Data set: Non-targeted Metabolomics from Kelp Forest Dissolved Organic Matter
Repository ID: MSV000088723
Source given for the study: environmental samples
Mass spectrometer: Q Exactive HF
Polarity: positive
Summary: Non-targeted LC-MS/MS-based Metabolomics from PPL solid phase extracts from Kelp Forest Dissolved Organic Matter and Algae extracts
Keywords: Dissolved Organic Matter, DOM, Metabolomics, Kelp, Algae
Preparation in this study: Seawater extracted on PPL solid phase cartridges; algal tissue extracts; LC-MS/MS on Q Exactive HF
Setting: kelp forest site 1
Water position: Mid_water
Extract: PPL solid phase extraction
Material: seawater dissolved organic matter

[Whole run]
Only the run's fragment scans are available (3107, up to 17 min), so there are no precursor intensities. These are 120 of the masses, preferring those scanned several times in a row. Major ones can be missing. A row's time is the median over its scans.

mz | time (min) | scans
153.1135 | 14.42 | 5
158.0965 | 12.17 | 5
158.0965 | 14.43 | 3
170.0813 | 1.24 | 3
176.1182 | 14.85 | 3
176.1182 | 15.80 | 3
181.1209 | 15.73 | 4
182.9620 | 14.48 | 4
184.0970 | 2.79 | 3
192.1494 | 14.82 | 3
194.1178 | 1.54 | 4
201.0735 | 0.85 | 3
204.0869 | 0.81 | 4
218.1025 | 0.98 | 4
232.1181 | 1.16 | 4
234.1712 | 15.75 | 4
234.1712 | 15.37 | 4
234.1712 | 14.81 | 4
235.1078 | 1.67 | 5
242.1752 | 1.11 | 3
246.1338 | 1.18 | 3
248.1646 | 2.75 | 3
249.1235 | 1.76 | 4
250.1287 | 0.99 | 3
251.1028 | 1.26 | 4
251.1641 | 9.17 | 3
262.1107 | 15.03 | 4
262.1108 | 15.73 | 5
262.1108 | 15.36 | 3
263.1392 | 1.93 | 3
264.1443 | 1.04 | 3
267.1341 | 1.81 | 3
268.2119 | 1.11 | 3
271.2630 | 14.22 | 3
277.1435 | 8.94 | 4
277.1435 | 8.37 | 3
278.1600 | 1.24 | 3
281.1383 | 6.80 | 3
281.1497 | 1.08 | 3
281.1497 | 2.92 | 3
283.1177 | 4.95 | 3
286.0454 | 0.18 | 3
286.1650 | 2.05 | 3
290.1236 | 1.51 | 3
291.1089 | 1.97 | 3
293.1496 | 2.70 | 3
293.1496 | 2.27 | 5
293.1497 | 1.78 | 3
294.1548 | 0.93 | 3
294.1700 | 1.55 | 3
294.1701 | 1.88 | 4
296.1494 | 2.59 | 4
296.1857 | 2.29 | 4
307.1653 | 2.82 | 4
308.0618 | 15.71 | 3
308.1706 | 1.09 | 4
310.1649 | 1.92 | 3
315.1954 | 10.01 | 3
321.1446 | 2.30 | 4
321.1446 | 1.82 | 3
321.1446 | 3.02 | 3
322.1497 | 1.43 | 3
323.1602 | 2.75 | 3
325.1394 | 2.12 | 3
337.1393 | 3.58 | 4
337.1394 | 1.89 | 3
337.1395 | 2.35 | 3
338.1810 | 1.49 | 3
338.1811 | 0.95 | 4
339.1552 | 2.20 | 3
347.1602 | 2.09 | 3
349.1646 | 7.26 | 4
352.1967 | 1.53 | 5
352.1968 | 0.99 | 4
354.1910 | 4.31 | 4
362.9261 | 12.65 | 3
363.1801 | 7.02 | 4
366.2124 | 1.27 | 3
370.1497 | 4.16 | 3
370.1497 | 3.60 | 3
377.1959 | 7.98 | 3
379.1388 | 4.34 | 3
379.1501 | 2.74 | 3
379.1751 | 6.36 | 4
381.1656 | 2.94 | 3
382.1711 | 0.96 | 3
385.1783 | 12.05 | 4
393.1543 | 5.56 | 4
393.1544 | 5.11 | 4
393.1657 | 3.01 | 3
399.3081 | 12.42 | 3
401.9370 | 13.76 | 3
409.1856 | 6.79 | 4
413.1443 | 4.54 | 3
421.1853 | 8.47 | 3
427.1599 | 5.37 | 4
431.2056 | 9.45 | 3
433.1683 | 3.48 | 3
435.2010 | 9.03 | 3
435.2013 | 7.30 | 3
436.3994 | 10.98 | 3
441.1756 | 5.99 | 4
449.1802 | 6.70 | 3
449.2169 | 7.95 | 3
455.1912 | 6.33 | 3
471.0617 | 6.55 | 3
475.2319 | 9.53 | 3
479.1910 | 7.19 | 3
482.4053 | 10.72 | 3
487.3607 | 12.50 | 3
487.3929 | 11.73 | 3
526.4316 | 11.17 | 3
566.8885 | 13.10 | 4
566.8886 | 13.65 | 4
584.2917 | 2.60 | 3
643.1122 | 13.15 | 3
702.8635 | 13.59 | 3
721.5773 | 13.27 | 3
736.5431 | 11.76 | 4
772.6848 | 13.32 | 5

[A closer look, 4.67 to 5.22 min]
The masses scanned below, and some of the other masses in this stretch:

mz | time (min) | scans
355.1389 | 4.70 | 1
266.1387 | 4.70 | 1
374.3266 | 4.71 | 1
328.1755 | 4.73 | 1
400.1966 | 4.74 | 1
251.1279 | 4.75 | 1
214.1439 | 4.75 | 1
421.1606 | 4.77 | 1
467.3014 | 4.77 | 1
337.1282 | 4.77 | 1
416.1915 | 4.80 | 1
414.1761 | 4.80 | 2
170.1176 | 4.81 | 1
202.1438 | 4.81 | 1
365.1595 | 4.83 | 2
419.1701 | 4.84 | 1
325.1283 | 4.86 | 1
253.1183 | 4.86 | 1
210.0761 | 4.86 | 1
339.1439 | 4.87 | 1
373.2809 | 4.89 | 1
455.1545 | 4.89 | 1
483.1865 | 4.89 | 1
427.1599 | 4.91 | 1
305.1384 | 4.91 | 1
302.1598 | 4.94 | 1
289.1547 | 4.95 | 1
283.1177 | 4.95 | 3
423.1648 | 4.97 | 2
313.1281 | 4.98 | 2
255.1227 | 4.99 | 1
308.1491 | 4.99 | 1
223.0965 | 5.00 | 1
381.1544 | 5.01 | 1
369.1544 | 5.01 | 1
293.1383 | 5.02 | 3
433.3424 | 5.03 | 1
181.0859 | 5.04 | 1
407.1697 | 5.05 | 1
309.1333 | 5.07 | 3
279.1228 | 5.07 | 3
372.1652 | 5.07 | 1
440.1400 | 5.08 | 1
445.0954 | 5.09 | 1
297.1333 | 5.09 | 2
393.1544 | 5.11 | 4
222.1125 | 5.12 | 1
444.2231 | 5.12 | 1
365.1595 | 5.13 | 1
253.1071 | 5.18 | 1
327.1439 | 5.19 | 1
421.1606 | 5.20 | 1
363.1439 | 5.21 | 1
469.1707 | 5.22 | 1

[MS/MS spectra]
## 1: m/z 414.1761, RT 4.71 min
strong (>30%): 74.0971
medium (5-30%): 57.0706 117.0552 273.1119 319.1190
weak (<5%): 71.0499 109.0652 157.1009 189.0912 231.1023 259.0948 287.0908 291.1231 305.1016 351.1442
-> Fragment formulas: 273.1119 C16H17O4+, 117.0552 C5H9O3+, 57.0706 C4H9+. Ion formula C19H28NO9+; adduct and structure open.

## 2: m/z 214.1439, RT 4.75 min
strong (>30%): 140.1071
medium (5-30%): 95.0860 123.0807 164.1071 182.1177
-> Ion formula C11H20NO3+; adduct and structure open.

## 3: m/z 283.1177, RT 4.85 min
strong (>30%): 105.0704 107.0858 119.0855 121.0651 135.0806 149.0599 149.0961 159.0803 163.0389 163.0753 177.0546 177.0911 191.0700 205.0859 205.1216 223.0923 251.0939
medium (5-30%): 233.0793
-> Assigned ions: 205.0859 C12H13O3+, 191.0700 C11H11O3+, 177.0911 C11H13O2+, 163.0753 C10H11O2+, 135.0806 C9H11O+, 121.0651 C8H9O+. Ion formula C14H19O6+; adduct and structure open.

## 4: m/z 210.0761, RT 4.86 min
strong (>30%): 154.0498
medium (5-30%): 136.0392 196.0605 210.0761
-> Assigned product ions: 196.0605 C9H10NO4+, 154.0498 C7H8NO3+, 136.0392 C7H6NO2+. Ion formula C10H12NO4+; adduct and structure open.

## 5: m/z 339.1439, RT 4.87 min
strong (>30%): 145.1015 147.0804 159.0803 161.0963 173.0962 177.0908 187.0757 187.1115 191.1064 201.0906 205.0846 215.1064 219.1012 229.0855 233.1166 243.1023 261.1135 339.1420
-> Ion C17H23O7+, likely [M+H]+ of C17H22O7; structure open.

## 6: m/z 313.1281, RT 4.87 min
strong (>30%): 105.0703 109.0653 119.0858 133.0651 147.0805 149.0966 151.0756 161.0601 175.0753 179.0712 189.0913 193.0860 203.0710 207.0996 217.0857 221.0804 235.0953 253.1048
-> Assigned product ions: 221.0804 C12H13O4+, 193.0860 C11H13O3+, 175.0753 C11H11O2+. Ion C15H21O7+, likely [M+H]+ of C15H20O7; structure open.

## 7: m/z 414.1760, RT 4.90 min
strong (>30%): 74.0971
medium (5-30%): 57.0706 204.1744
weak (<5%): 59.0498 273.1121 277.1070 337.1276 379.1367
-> Fragments: 204.1744 C14H22N+, 57.0706 C4H9+. Ion formula C19H28NO9+; adduct and structure open.

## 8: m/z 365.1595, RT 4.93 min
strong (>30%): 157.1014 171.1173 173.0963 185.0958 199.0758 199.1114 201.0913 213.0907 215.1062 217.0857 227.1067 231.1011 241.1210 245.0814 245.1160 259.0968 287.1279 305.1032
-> Ion C19H25O7+, likely [M+H]+ of C19H24O7; structure open.

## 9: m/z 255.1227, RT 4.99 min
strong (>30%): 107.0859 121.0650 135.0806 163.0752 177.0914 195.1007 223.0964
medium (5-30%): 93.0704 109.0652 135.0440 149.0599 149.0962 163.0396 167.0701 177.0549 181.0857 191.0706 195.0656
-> Neutral losses: CH4O to 223.0964, C2H4O2 to 195.1007, C6H10O4 to 109.0652, C6H10O5 to 93.0704. Ion C13H19O5+, likely [M+H]+ of C13H18O5; structure open.

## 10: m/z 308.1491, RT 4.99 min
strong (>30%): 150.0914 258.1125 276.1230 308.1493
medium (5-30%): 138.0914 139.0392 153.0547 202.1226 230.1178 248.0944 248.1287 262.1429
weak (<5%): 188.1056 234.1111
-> Peaks explained: 276.1230 C15H18NO4+, 258.1125 C15H16NO3+, 230.1178 C14H16NO2+, 202.1226 C13H16NO+, 150.0914 C9H12NO+, 138.0914 C8H12NO+. Ion C16H22NO5+, likely [M+H]+ of C16H21NO5; structure open.

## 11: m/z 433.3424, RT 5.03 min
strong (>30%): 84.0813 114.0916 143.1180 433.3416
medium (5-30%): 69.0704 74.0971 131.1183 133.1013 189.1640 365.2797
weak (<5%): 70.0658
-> Ion formula C26H45N2O3+; adduct and structure open.

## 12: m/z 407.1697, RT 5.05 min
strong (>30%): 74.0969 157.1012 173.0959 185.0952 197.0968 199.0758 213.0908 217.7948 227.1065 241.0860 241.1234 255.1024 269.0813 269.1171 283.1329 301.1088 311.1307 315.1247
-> Neutral losses: C6H12O6 to 227.1065. Ion C21H27O8+, likely [M+H]+ of C21H26O8; structure open.

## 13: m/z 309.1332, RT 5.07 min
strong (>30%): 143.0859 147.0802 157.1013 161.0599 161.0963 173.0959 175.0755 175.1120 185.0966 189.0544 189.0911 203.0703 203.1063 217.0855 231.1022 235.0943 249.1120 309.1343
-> Neutral losses: C2H4O2 to 249.1120, C6H10O5 to 147.0802. Ion C16H21O6+, likely [M+H]+ of C16H20O6; structure open.

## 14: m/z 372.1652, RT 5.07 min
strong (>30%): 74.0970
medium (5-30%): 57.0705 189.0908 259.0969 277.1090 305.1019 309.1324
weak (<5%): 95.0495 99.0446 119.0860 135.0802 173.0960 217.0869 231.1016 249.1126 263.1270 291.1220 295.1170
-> Ion formula C17H26NO8+; adduct and structure open.

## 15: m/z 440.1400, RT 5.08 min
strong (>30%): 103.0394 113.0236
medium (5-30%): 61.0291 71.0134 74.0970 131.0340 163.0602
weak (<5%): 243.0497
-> Ion formula C16H26NO13+; adduct and structure open.

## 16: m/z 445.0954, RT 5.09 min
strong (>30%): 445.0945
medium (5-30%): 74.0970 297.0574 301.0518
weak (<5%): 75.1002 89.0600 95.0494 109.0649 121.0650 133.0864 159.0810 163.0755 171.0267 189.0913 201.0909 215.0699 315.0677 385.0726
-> Ion formula C16H22NaO13+; adduct and structure open. Another ion of the same compound would help confirm this.

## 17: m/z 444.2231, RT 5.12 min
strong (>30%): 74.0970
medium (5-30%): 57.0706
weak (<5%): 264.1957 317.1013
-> Best ion formula, uncertain: C21H34NO9+.

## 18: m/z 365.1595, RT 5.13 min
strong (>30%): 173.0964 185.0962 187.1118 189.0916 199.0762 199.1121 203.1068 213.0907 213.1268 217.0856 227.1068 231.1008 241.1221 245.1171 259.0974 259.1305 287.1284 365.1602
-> Assigned product ions: 287.1284 C17H19O4+, 227.1068 C15H15O2+, 213.0907 C14H13O2+. Ion C19H25O7+, likely [M+H]+ of C19H24O7; structure open.

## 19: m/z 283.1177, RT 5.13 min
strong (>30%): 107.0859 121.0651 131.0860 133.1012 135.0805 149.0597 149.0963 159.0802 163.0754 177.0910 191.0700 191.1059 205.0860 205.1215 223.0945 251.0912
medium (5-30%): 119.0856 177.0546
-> Ion formula C14H19O6+; adduct and structure open.

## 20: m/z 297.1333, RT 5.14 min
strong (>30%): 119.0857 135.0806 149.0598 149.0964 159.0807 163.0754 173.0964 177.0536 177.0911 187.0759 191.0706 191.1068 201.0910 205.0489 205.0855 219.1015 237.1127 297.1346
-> Ion C15H21O6+, likely [M+H]+ of C15H20O6; structure open.

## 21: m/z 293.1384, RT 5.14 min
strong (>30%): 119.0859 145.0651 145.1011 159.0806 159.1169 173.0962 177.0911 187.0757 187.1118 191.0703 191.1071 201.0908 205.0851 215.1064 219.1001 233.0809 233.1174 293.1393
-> Ion formula C16H21O5+; adduct and structure open.

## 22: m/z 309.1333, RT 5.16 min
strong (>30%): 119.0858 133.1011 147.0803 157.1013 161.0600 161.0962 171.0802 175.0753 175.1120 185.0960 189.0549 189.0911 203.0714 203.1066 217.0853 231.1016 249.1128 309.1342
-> Ion C16H21O6+, likely [M+H]+ of C16H20O6; structure open.

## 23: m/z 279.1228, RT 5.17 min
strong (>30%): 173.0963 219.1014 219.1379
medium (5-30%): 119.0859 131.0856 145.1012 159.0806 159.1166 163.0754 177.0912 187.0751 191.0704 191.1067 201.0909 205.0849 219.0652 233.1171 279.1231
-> Ion formula C15H19O5+; adduct and structure open.

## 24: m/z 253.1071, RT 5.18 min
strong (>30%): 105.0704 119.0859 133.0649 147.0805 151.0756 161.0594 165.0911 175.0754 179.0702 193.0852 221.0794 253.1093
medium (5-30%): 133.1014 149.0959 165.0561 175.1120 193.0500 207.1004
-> Neutral losses: C2H4O2 to 193.0852. Ion formula C13H17O5+; adduct and structure open.

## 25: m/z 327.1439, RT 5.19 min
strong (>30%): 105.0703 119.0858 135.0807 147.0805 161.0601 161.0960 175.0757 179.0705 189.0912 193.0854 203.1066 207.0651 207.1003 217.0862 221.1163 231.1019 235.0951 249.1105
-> Neutral losses: C6H12O6 to 147.0805. Assigned ions: 189.0912 C12H13O2+, 161.0960 C11H13O+. Ion C16H23O7+, likely [M+H]+ of C16H22O7; structure open.

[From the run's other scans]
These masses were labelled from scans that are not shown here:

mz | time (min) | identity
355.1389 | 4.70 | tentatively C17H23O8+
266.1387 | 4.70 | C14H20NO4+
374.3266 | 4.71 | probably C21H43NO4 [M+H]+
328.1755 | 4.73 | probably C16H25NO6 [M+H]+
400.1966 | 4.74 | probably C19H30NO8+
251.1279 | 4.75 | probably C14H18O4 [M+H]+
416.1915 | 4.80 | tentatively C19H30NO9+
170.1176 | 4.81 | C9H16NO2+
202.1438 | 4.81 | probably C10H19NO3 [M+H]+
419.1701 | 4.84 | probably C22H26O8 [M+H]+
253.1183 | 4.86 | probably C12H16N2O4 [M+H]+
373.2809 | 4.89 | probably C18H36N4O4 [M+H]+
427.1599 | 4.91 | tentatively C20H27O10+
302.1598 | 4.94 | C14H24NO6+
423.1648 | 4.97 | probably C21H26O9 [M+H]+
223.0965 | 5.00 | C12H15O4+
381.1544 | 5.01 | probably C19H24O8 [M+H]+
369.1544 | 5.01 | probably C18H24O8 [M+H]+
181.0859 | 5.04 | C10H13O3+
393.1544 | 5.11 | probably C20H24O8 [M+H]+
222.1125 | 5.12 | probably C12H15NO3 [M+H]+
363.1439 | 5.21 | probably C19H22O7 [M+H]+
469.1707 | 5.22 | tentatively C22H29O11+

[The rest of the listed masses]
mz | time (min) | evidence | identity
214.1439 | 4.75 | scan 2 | C11H20NO3+
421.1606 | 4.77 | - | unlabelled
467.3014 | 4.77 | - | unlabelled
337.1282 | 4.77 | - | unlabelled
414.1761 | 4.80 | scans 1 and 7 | C19H28NO9+
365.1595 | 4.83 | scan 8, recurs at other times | probably C19H24O7 [M+H]+ (perhaps background, or a peak's tail)
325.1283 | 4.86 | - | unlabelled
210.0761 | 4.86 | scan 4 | C10H12NO4+
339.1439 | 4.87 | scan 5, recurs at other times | probably C17H22O7 [M+H]+ (perhaps background, or a peak's tail)
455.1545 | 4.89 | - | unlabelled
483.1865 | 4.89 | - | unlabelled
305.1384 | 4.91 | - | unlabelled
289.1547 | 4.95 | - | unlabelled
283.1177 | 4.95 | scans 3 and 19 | C14H19O6+
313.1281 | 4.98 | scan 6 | probably C15H20O7 [M+H]+
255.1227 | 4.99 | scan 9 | probably C13H18O5 [M+H]+
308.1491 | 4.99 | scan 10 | probably C16H21NO5 [M+H]+
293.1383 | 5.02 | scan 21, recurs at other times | C16H21O5+ (perhaps background, or a peak's tail)
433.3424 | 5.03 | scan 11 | C26H45N2O3+
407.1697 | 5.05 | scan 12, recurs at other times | probably C21H26O8 [M+H]+ (perhaps background, or a peak's tail)
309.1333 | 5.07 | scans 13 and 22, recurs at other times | probably C16H20O6 [M+H]+ (perhaps background, or a peak's tail)
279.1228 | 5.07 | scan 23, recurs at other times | C15H19O5+ (perhaps background, or a peak's tail)
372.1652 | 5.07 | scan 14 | C17H26NO8+
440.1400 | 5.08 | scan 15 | C16H26NO13+
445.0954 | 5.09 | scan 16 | probably C16H22NaO13+
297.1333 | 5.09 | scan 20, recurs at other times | probably C15H20O6 [M+H]+ (perhaps background, or a peak's tail)
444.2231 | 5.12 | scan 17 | tentatively C21H34NO9+
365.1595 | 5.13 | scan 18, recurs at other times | probably C19H24O7 [M+H]+ (perhaps background, or a peak's tail)
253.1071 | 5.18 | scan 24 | C13H17O5+
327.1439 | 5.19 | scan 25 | probably C16H22O7 [M+H]+
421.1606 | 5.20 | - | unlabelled